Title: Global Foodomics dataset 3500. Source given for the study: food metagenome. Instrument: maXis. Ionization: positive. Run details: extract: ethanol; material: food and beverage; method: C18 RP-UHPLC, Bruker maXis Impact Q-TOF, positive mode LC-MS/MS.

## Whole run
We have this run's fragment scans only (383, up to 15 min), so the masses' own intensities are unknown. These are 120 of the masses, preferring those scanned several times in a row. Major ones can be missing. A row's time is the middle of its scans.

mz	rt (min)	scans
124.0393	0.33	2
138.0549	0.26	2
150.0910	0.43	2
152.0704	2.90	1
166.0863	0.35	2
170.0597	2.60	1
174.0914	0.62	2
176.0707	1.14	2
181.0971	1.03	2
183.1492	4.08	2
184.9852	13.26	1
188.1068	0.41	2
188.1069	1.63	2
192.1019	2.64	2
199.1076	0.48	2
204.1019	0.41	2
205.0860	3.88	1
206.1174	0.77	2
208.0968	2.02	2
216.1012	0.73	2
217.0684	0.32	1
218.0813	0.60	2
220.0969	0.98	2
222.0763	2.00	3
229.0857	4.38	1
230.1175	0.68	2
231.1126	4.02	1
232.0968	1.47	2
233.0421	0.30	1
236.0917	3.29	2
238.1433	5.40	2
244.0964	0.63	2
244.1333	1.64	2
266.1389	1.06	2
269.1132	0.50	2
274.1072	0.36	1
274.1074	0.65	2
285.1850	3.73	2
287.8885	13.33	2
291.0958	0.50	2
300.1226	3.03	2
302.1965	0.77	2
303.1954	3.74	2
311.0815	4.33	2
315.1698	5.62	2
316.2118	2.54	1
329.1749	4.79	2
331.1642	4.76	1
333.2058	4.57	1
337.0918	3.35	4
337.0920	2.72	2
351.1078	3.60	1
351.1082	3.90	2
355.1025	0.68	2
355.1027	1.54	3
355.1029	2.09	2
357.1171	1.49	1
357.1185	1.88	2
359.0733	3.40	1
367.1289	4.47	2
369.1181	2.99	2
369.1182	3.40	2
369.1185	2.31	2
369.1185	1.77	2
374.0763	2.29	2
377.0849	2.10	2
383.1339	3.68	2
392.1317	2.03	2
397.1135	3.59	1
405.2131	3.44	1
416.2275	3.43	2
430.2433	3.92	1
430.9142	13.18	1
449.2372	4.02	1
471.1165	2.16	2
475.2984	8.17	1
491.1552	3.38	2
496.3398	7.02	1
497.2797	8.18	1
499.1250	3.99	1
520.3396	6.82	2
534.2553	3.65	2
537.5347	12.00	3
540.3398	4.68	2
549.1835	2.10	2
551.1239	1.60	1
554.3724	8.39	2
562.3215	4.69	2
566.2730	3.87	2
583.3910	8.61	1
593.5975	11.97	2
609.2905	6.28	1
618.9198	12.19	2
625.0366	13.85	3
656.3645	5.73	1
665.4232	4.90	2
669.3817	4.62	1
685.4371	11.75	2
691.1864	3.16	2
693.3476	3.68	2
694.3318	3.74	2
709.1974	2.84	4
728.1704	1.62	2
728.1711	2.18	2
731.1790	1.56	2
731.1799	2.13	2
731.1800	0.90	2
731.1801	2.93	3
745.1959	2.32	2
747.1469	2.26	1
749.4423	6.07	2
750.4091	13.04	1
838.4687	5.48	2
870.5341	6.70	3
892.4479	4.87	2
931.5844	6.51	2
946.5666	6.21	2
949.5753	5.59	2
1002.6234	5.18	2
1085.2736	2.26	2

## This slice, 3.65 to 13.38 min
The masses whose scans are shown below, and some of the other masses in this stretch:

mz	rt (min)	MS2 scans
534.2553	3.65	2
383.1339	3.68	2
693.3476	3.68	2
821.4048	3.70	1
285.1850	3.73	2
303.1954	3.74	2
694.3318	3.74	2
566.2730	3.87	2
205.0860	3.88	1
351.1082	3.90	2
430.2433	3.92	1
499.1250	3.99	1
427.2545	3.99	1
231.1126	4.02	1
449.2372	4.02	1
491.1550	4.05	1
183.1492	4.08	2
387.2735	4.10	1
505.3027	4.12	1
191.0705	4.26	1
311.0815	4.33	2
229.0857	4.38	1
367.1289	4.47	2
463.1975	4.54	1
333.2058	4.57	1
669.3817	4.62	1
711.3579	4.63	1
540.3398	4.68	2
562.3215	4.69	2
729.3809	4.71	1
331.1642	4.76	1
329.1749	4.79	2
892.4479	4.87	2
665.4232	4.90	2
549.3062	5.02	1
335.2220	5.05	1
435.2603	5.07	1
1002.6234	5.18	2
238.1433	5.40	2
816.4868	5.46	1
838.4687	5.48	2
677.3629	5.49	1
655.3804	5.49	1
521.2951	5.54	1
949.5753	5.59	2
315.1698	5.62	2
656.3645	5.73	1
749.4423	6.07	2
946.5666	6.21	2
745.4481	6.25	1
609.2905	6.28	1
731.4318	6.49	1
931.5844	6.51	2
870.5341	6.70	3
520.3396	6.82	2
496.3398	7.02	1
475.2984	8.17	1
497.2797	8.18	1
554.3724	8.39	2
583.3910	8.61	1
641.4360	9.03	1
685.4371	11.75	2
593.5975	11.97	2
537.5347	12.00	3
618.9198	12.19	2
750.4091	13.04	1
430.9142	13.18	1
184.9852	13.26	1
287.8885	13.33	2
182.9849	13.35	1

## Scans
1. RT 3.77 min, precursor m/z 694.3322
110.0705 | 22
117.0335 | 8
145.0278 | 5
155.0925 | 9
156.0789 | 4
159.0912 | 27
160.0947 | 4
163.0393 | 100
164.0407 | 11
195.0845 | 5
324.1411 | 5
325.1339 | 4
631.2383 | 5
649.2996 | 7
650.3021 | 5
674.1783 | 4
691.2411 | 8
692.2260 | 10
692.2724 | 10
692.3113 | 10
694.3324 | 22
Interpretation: Likely formula C33H43N9O8 ([M+H]+, ion C33H44N9O8+). Estimated probability 0.82. Likely class: Polypeptides. A better scan would help confirm this.
Annotated peaks: m/z 110.0705 C5H8N3+; m/z 117.0335 C8H5O+; m/z 145.0278 C9H5O2+; m/z 155.0925 C6H11N4O+; m/z 159.0912 C10H11N2+; m/z 163.0393 C9H7O3+; m/z 325.1339 C22H17N2O+; m/z 694.3324 precursor
Candidates for C33H43N9O8 [M+H]+, with the chance of each: 0.09 CCC(C)C(NC(=O)C(CCC(N)=O)NC(=O)C1CCC(=O)N1)C(=O)NC(Cc1c[nH]c2ccccc12)C(=O)NC(Cc1cnc[nH]1)C(=O)O (in silico); 0.03 CC(C)CC(NC(=O)C(CCC(N)=O)NC(=O)C1CCC(=O)N1)C(=O)NC(Cc1c[nH]c2ccccc12)C(=O)NC(Cc1cnc[nH]1)C(=O)O (in silico); 0.88 other

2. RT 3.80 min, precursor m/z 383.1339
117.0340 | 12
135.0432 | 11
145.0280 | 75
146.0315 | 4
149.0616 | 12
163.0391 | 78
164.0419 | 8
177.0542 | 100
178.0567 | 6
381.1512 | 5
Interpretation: Tentatively Methyl 3-O-feruloylquinate, COC(=O)C1(O)CC(O)C(O)C(OC(=O)C=Cc2ccc(O)c(OC)c2)C1 or a related isomer (C18H22O9, [M+H]+). Estimated probability 0.52.
Annotated peaks: m/z 117.0340 C8H5O+; m/z 135.0432 C8H7O2+; m/z 145.0280 C9H5O2+; m/z 163.0391 C9H7O3+; m/z 177.0542 C10H9O3+
Candidates for C18H22O9 [M+H]+, with the chance of each: 0.20 Methyl 3-O-feruloylquinate, COC(=O)C1(O)CC(O)C(O)C(OC(=O)C=Cc2ccc(O)c(OC)c2)C1; 0.11 COC(=O)C1(O)CC(O)C(OC(=O)C=Cc2ccc(O)c(OC)c2)C(O)C1; 0.69 other

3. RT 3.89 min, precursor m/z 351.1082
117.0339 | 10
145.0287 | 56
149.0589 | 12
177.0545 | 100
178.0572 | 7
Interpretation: Ion formula C17H19O8+; adduct and structure open. Estimated probability 1.00.
Annotated peaks: m/z 117.0339 C8H5O+; m/z 145.0287 C9H5O2+; m/z 149.0589 C9H9O2+; m/z 177.0545 C10H9O3+

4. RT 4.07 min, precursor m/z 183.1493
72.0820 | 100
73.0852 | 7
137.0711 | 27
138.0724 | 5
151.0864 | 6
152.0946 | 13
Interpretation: No annotation.

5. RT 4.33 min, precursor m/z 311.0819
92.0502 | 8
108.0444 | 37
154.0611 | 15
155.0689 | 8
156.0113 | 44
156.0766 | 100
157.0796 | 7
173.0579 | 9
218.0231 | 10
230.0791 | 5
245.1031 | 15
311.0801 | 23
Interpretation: [M+H]+ of C12H14N4O4S, probably Sulfadimethoxine, COc1cc(NS(=O)(=O)c2ccc(N)cc2)nc(OC)n1. Estimated probability 0.79. Likely class: Benzene and substituted derivatives.
Annotated peaks: m/z 92.0502 C6H6N+ (*c1ccc(N)cc1); m/z 108.0444 C6H6NO+; m/z 154.0611 C6H8N3O2+ (*Nc1cc(OC)nc(OC)n1); m/z 156.0113 C6H6NO2S+ (*S(=O)(=O)c1ccc(N)cc1); m/z 156.0766 C6H10N3O2+ (*Nc1cc(OC)nc(OC)n1); m/z 218.0231 C6H8N3O4S+ (*S(=O)(=O)Nc1cc(OC)nc(OC)n1); m/z 245.1031 C12H13N4O2+ (H2O2S lost); m/z 311.0801 precursor
Candidates for C12H14N4O4S [M+H]+, with the chance of each: 0.79 Sulfadimethoxine, COc1cc(NS(=O)(=O)c2ccc(N)cc2)nc(OC)n1; 0.09 sulphamoprine, COc1cc(OC)nc(NS(=O)(=O)c2ccc(N)cc2)n1; 0.05 Sulfadoxine, COc1ncnc(NS(=O)(=O)c2ccc(N)cc2)c1OC; 0.07 other

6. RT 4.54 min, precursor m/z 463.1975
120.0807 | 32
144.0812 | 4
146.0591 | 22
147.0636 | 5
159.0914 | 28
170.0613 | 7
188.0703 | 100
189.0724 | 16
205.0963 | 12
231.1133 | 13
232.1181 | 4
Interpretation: Likely formula C25H26N4O5 ([M+H]+, ion C25H27N4O5+). Estimated probability 0.90. Likely class: Carboxylic acids and derivatives.
Annotated peaks: m/z 120.0807 C8H10N+; m/z 144.0812 C10H10N+; m/z 159.0914 C10H11N2+; m/z 188.0703 C11H10NO2+; m/z 205.0963 C11H13N2O2+; m/z 231.1133 C13H15N2O2+
Candidates for C25H26N4O5 [M+H]+, with the chance of each: 0.18 O=C1CCC(C(=O)NC(Cc2ccccc2)C(=O)NC(Cc2c[nH]c3ccccc23)C(=O)O)N1 (in silico); 0.10 O=C(CCC1NC(=O)C(Cc2ccccc2)NC1=O)NC(Cc1c[nH]c2ccccc12)C(=O)O; 0.72 other

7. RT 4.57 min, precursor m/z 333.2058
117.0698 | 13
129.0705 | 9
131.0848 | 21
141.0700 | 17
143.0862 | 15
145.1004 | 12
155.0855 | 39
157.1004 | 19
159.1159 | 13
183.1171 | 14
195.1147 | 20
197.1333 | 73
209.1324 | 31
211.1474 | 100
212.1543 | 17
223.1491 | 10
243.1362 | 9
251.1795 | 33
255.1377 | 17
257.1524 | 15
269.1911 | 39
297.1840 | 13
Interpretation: Likely formula C20H28O4 ([M+H]+, ion C20H29O4+). Estimated probability 0.78.
Annotated peaks: m/z 117.0698 C9H9+; m/z 129.0705 C10H9+; m/z 131.0848 C10H11+; m/z 141.0700 C11H9+; m/z 143.0862 C11H11+; m/z 145.1004 C11H13+; m/z 155.0855 C12H11+; m/z 157.1004 C12H13+; m/z 159.1159 C12H15+; m/z 183.1171 C14H15+; m/z 197.1333 C15H17+; m/z 211.1474 C16H19+; m/z 223.1491 C17H19+; m/z 251.1795 C19H23+; m/z 255.1377 C17H19O2+; m/z 297.1840 C20H25O2+ (2 H2O lost)
Candidates for C20H28O4 [M+H]+, with the chance of each: 0.15 CC(C)(O)c1ccc2c(c1)C(O)CC1C(C)(C(=O)O)CCCC21C; 0.04 CC12CCC3C(C(C(=O)O)C=C4CC(O)CCC43C)C1CCC2=O; 0.81 other

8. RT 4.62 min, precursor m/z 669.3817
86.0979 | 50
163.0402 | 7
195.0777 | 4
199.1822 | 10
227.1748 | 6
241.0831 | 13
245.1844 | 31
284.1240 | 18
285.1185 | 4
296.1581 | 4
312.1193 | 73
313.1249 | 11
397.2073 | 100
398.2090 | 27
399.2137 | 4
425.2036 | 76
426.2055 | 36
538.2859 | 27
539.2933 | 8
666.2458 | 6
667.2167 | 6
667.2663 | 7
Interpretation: Likely formula C31H52N6O10 ([M+H]+, ion C31H53N6O10+). Estimated probability 0.77.
Annotated peaks: m/z 227.1748 C12H23N2O2+; m/z 241.0831 C11H9N6O+; m/z 284.1240 C12H18N3O5+; m/z 312.1193 C13H18N3O6+; m/z 425.2036 C19H29N4O7+; m/z 538.2859 C25H40N5O8+

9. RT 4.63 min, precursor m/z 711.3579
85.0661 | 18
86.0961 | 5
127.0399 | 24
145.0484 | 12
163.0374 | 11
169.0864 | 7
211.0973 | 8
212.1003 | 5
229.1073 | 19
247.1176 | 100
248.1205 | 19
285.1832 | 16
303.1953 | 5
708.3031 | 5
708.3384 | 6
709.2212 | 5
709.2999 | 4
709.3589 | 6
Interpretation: Small ions: 169.0864 C9H13O3+, 86.0961 C5H12N+.

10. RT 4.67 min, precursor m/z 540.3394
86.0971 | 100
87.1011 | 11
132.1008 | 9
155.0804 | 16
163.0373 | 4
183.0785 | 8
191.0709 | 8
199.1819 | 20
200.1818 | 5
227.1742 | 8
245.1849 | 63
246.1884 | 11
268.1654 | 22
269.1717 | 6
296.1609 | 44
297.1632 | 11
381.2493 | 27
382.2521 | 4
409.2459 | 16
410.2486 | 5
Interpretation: Likely formula C26H45N5O7 ([M+H]+, ion C26H46N5O7+). Estimated probability 0.90. Likely class: Polypeptides.
Annotated peaks: m/z 86.0971 C5H12N+; m/z 155.0804 C5H9N5O+•; m/z 191.0709 C11H11O3+; m/z 268.1654 C13H22N3O3+; m/z 296.1609 C14H22N3O4+; m/z 381.2493 C19H33N4O4+

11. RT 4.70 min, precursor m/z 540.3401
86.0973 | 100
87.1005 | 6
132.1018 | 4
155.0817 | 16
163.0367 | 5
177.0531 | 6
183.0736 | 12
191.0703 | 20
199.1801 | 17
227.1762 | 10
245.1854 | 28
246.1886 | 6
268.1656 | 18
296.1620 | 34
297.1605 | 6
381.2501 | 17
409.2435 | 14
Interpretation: Likely formula C26H45N5O7 ([M+H]+, ion C26H46N5O7+). Estimated probability 0.89. Likely class: Polypeptides.
Annotated peaks: m/z 86.0973 C5H12N+; m/z 132.1018 C6H14NO2+; m/z 155.0817 C7H11N2O2+; m/z 191.0703 C11H11O3+; m/z 199.1801 C11H23N2O+; m/z 227.1762 C12H23N2O2+; m/z 245.1854 C12H25N2O3+; m/z 268.1656 C13H22N3O3+; m/z 296.1620 C16H24O5+•; m/z 297.1605 C18H21N2O2+; m/z 381.2501 C19H33N4O4+; m/z 409.2435 C20H33N4O5+

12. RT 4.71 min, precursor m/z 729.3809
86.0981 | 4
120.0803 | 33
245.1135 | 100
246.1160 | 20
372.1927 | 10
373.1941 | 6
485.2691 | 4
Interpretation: Likely formula C36H52N6O10 ([M+H]+, ion C36H53N6O10+). Estimated probability 0.74. Likely class: Polypeptides.
Annotated peaks: m/z 120.0803 C8H10N+; m/z 245.1135 C10H17N2O5+; m/z 372.1927 C20H26N3O4+; m/z 485.2691 C32H37O4+

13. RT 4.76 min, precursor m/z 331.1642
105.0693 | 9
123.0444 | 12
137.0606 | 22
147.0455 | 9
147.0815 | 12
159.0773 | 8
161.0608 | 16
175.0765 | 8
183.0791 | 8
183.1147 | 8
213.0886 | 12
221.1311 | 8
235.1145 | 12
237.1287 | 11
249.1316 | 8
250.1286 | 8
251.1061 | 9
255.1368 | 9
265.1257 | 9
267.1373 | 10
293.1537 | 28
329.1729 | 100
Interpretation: Small ions: 123.0444 C7H7O2+.

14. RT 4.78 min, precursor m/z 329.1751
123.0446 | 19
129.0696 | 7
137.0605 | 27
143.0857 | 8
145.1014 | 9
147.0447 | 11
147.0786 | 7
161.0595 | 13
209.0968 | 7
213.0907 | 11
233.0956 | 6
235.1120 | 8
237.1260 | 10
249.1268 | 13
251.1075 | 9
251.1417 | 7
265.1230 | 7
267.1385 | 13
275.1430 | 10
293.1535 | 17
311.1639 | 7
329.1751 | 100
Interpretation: Likely formula C20H24O4 ([M+H]+, ion C20H25O4+). Estimated probability 0.84.
Annotated peaks: m/z 123.0446 C7H7O2+; m/z 129.0696 C10H9+; m/z 137.0605 C8H9O2+; m/z 143.0857 C11H11+; m/z 145.1014 C11H13+; m/z 147.0447 C9H7O2+; m/z 161.0595 C10H9O2+; m/z 209.0968 C15H13O+; m/z 213.0907 C14H13O2+; m/z 233.0956 C17H13O+; m/z 235.1120 C17H15O+; m/z 249.1268 C18H17O+; m/z 251.1075 C17H15O2+; m/z 265.1230 C18H17O2+; m/z 267.1385 C18H19O2+ (C2H6O2 lost); m/z 275.1430 C20H19O+ (3 H2O lost); m/z 293.1535 C20H21O2+ (2 H2O lost); m/z 311.1639 C20H23O3+ (H2O lost); m/z 329.1751 precursor

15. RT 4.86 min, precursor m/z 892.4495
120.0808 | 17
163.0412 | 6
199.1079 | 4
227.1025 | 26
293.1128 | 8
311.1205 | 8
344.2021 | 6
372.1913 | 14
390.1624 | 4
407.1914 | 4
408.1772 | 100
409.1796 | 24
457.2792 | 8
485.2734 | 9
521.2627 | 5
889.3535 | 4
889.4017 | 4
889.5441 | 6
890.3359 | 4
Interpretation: Likely formula C45H61N7O12 ([M+H]+, ion C45H62N7O12+). Estimated probability 0.76.
Annotated peaks: m/z 120.0808 C8H10N+; m/z 199.1079 C9H15N2O3+; m/z 227.1025 C10H15N2O4+; m/z 293.1128 C14H17N2O5+; m/z 311.1205 C9H19N4O8+; m/z 372.1913 C20H26N3O4+; m/z 390.1624 C14H24N5O8+; m/z 457.2792 C24H41O8+

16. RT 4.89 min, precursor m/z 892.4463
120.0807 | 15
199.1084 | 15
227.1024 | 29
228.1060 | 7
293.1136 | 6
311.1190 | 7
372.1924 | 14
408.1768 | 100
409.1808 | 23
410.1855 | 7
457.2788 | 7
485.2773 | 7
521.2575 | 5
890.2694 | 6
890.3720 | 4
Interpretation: Likely formula C45H61N7O12 ([M+H]+, ion C45H62N7O12+). Estimated probability 0.77.
Annotated peaks: m/z 120.0807 C8H10N+; m/z 199.1084 C9H15N2O3+; m/z 227.1024 C10H15N2O4+; m/z 311.1190 C9H19N4O8+; m/z 457.2788 C24H41O8+; m/z 521.2575 C20H37N6O10+

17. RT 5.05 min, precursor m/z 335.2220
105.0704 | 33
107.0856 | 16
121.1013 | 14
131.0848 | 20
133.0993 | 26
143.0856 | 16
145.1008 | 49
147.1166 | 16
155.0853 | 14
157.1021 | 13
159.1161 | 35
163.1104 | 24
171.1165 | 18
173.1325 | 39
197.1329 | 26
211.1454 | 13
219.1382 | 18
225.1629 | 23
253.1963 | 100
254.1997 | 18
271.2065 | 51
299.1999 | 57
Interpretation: Likely formula C20H30O4 ([M+H]+, ion C20H31O4+). Estimated probability 0.90.
Annotated peaks: m/z 105.0704 C8H9+; m/z 107.0856 C8H11+; m/z 121.1013 C9H13+; m/z 131.0848 C10H11+; m/z 143.0856 C11H11+; m/z 145.1008 C11H13+; m/z 147.1166 C11H15+; m/z 155.0853 C12H11+; m/z 157.1021 C12H13+; m/z 159.1161 C12H15+; m/z 171.1165 C13H15+; m/z 173.1325 C13H17+; m/z 219.1382 C14H19O2+; m/z 225.1629 C17H21+; m/z 271.2065 C19H27O+ (CH2O2 + H2O lost); m/z 299.1999 C20H27O2+ (2 H2O lost)

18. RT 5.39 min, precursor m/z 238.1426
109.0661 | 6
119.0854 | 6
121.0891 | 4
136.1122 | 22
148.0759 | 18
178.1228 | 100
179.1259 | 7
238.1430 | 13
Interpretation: Likely formula C13H19NO3 ([M+H]+, ion C13H20NO3+). Estimated probability 0.85.
Annotated peaks: m/z 119.0854 C9H11+; m/z 136.1122 C9H14N+; m/z 148.0759 C9H10NO+ (C4H10O2 lost); m/z 178.1228 C11H16NO+ (C2H4O2 lost); m/z 238.1430 precursor

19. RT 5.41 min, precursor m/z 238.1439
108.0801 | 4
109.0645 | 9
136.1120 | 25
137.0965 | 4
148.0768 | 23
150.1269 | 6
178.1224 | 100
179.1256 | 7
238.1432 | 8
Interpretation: Likely formula C13H19NO3 ([M+H]+, ion C13H20NO3+). Estimated probability 0.86.
Annotated peaks: m/z 108.0801 C7H10N+; m/z 109.0645 C7H9O+; m/z 136.1120 C9H14N+; m/z 137.0965 C9H13O+; m/z 150.1269 C10H16N+ (C3H4O3 lost); m/z 178.1224 C11H16NO+ (C2H4O2 lost); m/z 238.1432 precursor

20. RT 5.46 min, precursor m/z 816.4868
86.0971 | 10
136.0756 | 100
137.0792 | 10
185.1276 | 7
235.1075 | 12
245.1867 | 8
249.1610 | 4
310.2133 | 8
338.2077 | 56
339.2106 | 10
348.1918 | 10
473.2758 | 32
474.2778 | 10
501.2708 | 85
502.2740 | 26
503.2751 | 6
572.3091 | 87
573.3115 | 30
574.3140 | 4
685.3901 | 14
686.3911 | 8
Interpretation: Likely formula C41H65N7O10 ([M+H]+, ion C41H66N7O10+). Estimated probability 0.75.
Annotated peaks: m/z 86.0971 C5H12N+; m/z 136.0756 C8H10NO+; m/z 185.1276 C9H17N2O2+; m/z 235.1075 C12H15N2O3+; m/z 245.1867 C12H25N2O3+; m/z 310.2133 C16H28N3O3+; m/z 348.1918 C18H26N3O4+; m/z 572.3091 C29H42N5O7+; m/z 685.3901 C35H53N6O8+

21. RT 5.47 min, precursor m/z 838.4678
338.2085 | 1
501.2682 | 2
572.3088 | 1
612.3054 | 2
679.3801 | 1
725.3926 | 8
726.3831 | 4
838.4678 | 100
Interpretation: Comes out with scan 20, and the two masses fit one molecule, C41H65N7O10, as [M+H]+ there and [M+Na]+ here. The ion is then C41H65N7NaO10+.

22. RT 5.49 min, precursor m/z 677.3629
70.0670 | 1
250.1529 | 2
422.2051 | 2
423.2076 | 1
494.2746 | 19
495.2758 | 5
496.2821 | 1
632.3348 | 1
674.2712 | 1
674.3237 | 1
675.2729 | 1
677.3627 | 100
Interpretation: Ion formula probably C34H50N6NaO7+. Estimated probability 0.67.
Annotated peaks: m/z 250.1529 C11H21N3NaO2+; m/z 422.2051 C22H29N3NaO4+; m/z 494.2746 C25H37N5NaO4+; m/z 677.3627 precursor

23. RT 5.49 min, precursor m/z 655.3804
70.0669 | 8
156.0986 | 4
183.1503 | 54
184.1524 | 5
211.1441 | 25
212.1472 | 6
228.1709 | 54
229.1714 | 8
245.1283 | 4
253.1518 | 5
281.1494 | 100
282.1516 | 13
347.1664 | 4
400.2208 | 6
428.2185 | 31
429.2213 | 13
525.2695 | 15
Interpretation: Likely formula C34H50N6O7 ([M+H]+, ion C34H51N6O7+). Estimated probability 0.86.
Annotated peaks: m/z 211.1441 C11H19N2O2+; m/z 228.1709 C11H22N3O2+; m/z 245.1283 C14H17N2O2+; m/z 281.1494 C14H21N2O4+; m/z 347.1664 C12H23N6O6+; m/z 428.2185 C23H30N3O5+; m/z 525.2695 C28H37N4O6+

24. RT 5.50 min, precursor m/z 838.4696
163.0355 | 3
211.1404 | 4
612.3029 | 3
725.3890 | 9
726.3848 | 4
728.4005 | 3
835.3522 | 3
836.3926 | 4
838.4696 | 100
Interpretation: Appears at about the same time as scan 20, and the two masses fit one molecule, C41H65N7O10, as [M+H]+ there and [M+Na]+ here. So this ion is probably C41H65N7NaO10+.
Annotated peaks: m/z 211.1404 C6H19N4O4+; m/z 612.3029 C31H42N5O8+; m/z 838.4696 precursor

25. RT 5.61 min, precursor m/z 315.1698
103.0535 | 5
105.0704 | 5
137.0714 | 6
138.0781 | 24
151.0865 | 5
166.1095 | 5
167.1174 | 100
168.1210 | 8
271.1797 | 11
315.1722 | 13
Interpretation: Ion formula probably C18H23N2O3+. Estimated probability 0.59.
Annotated peaks: m/z 103.0535 C8H7+; m/z 105.0704 C8H9+; m/z 137.0714 C7H9N2O+; m/z 138.0781 C7H10N2O+•; m/z 151.0865 C8H11N2O+; m/z 167.1174 C9H15N2O+; m/z 271.1797 C17H23N2O+ (CO2 lost); m/z 315.1722 precursor

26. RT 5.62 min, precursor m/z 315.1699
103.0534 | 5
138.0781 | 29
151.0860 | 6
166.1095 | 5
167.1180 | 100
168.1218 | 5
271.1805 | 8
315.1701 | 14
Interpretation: Ion formula probably C18H23N2O3+. Estimated probability 0.59.
Annotated peaks: m/z 103.0534 C8H7+; m/z 138.0781 C7H10N2O+•; m/z 151.0860 C8H11N2O+; m/z 167.1180 C9H15N2O+; m/z 271.1805 C17H23N2O+ (CO2 lost); m/z 315.1701 precursor

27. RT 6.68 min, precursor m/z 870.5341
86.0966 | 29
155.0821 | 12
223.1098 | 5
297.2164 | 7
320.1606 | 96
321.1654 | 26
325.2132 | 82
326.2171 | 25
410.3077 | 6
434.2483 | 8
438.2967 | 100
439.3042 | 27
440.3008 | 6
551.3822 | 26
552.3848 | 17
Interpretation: Ion formula probably C45H72N7O10+. Estimated probability 0.64.
Annotated peaks: m/z 86.0966 C5H12N+; m/z 155.0821 C7H11N2O2+; m/z 297.2164 C16H29N2O3+; m/z 320.1606 C16H22N3O4+; m/z 410.3077 C16H40N7O5+; m/z 434.2483 C31H32NO+

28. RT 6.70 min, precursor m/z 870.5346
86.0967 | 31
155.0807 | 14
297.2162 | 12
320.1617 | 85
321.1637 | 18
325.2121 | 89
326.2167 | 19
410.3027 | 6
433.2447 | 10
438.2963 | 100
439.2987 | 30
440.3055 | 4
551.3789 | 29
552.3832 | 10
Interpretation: Ion formula probably C45H72N7O10+. Estimated probability 0.64.
Annotated peaks: m/z 86.0967 C5H12N+; m/z 155.0807 C7H11N2O2+; m/z 297.2162 C14H27N5O2+•; m/z 320.1617 C17H18N7+; m/z 325.2121 C17H29N2O4+; m/z 440.3055 C30H38N3+

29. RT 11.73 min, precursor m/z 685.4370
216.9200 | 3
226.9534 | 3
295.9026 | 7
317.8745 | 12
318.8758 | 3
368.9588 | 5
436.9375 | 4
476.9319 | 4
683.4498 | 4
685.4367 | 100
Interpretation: Ion formula probably C42H63NaO4P+. Another ion of the same compound would help confirm this.

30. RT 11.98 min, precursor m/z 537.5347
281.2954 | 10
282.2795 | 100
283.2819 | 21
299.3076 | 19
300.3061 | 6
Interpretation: Tentatively N-[2-(hexadecanoylamino)ethyl]hexadecanamide, CCCCCCCCCCCCCCCC(=O)NCCNC(=O)CCCCCCCCCCCCCCC or a related isomer (C34H68N2O2, [M+H]+). A better scan would help confirm this. Estimated probability 0.57.
Annotated peaks: m/z 281.2954 C18H37N2+; m/z 282.2795 C18H36NO+

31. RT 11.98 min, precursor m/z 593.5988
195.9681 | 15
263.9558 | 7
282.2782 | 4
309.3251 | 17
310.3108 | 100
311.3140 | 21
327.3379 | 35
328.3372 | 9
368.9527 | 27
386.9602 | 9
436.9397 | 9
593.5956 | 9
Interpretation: Likely CCCCCCCCCCCCCCCCCC(=O)NCCNC(=O)CCCCCCCCCCCCCCCCC or a close isomer (C38H76N2O2, [M+H]+). Estimated probability 0.74.
Annotated peaks: m/z 282.2782 C18H36NO+; m/z 310.3108 C20H40NO+; m/z 327.3379 C20H43N2O+; m/z 593.5956 precursor

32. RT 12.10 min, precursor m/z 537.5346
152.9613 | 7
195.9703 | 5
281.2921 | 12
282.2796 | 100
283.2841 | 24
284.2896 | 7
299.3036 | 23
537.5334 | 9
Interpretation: Tentatively N-[2-(hexadecanoylamino)ethyl]hexadecanamide, CCCCCCCCCCCCCCCC(=O)NCCNC(=O)CCCCCCCCCCCCCCC or a related isomer (C34H68N2O2, [M+H]+). Estimated probability 0.66. Likely class: Fatty Acyls. A better scan would help confirm this.
Annotated peaks: m/z 282.2796 C18H36NO+; m/z 537.5334 precursor

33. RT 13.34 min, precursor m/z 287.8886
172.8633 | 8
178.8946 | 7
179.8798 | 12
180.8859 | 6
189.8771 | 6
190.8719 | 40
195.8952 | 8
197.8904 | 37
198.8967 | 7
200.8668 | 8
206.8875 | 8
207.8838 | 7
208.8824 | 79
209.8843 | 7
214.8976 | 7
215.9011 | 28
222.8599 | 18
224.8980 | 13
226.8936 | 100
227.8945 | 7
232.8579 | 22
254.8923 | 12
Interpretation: Reads as inorganic or metal-containing ion. Estimated probability 0.80.

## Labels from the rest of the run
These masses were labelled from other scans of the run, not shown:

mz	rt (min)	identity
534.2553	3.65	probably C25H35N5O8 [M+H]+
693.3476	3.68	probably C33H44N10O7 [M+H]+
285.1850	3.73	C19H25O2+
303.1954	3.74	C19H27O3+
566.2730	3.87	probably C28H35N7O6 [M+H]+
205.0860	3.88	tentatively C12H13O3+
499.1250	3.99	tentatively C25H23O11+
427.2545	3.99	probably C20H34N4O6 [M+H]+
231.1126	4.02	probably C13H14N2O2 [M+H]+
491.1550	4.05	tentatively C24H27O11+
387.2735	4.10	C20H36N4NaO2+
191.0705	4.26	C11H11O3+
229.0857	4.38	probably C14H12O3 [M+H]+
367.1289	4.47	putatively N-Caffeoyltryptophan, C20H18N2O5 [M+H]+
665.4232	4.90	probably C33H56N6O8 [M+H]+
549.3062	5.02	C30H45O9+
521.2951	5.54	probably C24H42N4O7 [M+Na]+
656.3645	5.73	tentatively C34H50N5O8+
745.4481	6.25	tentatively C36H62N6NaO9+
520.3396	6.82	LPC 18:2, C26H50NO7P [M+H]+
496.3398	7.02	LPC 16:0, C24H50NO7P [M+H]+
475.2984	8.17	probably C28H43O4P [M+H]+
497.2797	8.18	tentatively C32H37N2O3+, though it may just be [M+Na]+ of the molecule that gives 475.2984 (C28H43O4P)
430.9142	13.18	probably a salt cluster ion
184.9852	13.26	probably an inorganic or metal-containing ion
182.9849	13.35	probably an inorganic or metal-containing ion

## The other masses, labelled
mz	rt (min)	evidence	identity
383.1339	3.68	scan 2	tentatively Methyl 3-O-feruloylquinate or an isomer, C18H22O9 [M+H]+
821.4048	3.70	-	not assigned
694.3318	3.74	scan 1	probably C33H43N9O8 [M+H]+
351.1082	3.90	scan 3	C17H19O8+
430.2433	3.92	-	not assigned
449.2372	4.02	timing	probably [M+Na]+ of the molecule that gives 427.2545 (C20H34N4O6)
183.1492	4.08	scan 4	not assigned
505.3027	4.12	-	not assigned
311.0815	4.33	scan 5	likely Sulfadimethoxine, C12H14N4O4S [M+H]+, often an added standard
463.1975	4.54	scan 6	probably C25H26N4O5 [M+H]+
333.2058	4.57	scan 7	probably C20H28O4 [M+H]+
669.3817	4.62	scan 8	probably C31H52N6O10 [M+H]+
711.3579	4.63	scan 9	not assigned
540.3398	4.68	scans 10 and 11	probably C26H45N5O7 [M+H]+
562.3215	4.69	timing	probably [M+Na]+ of the molecule that gives 540.3398 (C26H45N5O7)
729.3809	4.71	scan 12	probably C36H52N6O10 [M+H]+
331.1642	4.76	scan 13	not assigned
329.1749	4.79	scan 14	probably C20H24O4 [M+H]+
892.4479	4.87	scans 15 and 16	probably C45H61N7O12 [M+H]+
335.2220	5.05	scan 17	probably C20H30O4 [M+H]+
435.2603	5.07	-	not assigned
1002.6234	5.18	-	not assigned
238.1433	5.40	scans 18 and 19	probably C13H19NO3 [M+H]+
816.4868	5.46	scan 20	probably C41H65N7O10 [M+H]+
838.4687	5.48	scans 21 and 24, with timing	probably [M+Na]+ of the molecule that gives 816.4868 (C41H65N7O10)
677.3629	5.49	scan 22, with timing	probably [M+Na]+ of the molecule that gives 655.3804 (C34H50N6O7)
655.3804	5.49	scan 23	probably C34H50N6O7 [M+H]+
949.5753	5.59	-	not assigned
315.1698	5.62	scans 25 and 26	tentatively C18H23N2O3+
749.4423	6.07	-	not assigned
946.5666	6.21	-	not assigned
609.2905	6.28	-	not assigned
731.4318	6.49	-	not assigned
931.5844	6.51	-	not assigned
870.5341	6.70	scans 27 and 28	tentatively C45H72N7O10+
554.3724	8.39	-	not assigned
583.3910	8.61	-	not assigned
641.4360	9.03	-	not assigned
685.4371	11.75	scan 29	tentatively C42H63NaO4P+
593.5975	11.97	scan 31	likely CCCCCCCCCCCCCCCCCC(=O)NCCNC(=O)CCCCCCCCCCCCCCCCC or an isomer, C38H76N2O2 [M+H]+, usually a lab contaminant
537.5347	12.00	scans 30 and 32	tentatively N-[2-(hexadecanoylamino)ethyl]hexadecanamide or an isomer, C34H68N2O2 [M+H]+, usually a lab contaminant
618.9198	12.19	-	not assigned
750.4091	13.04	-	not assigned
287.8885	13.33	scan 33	probably an inorganic or metal-containing ion

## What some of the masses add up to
- At 3.99 min, 2 masses probably come from one molecule, C20H34N4O6: 427.2545 [M+H]+ and 449.2372 [M+Na]+.
- At 4.68 min, 2 masses probably come from one molecule, C26H45N5O7: 540.3398 [M+H]+ and 562.3215 [M+Na]+.
- At 5.46 min, 2 masses probably come from one molecule, C41H65N7O10: 816.4868 [M+H]+ and 838.4687 [M+Na]+.
- At 5.49 min, 2 masses probably come from one molecule, C34H50N6O7: 655.3804 [M+H]+ and 677.3629 [M+Na]+.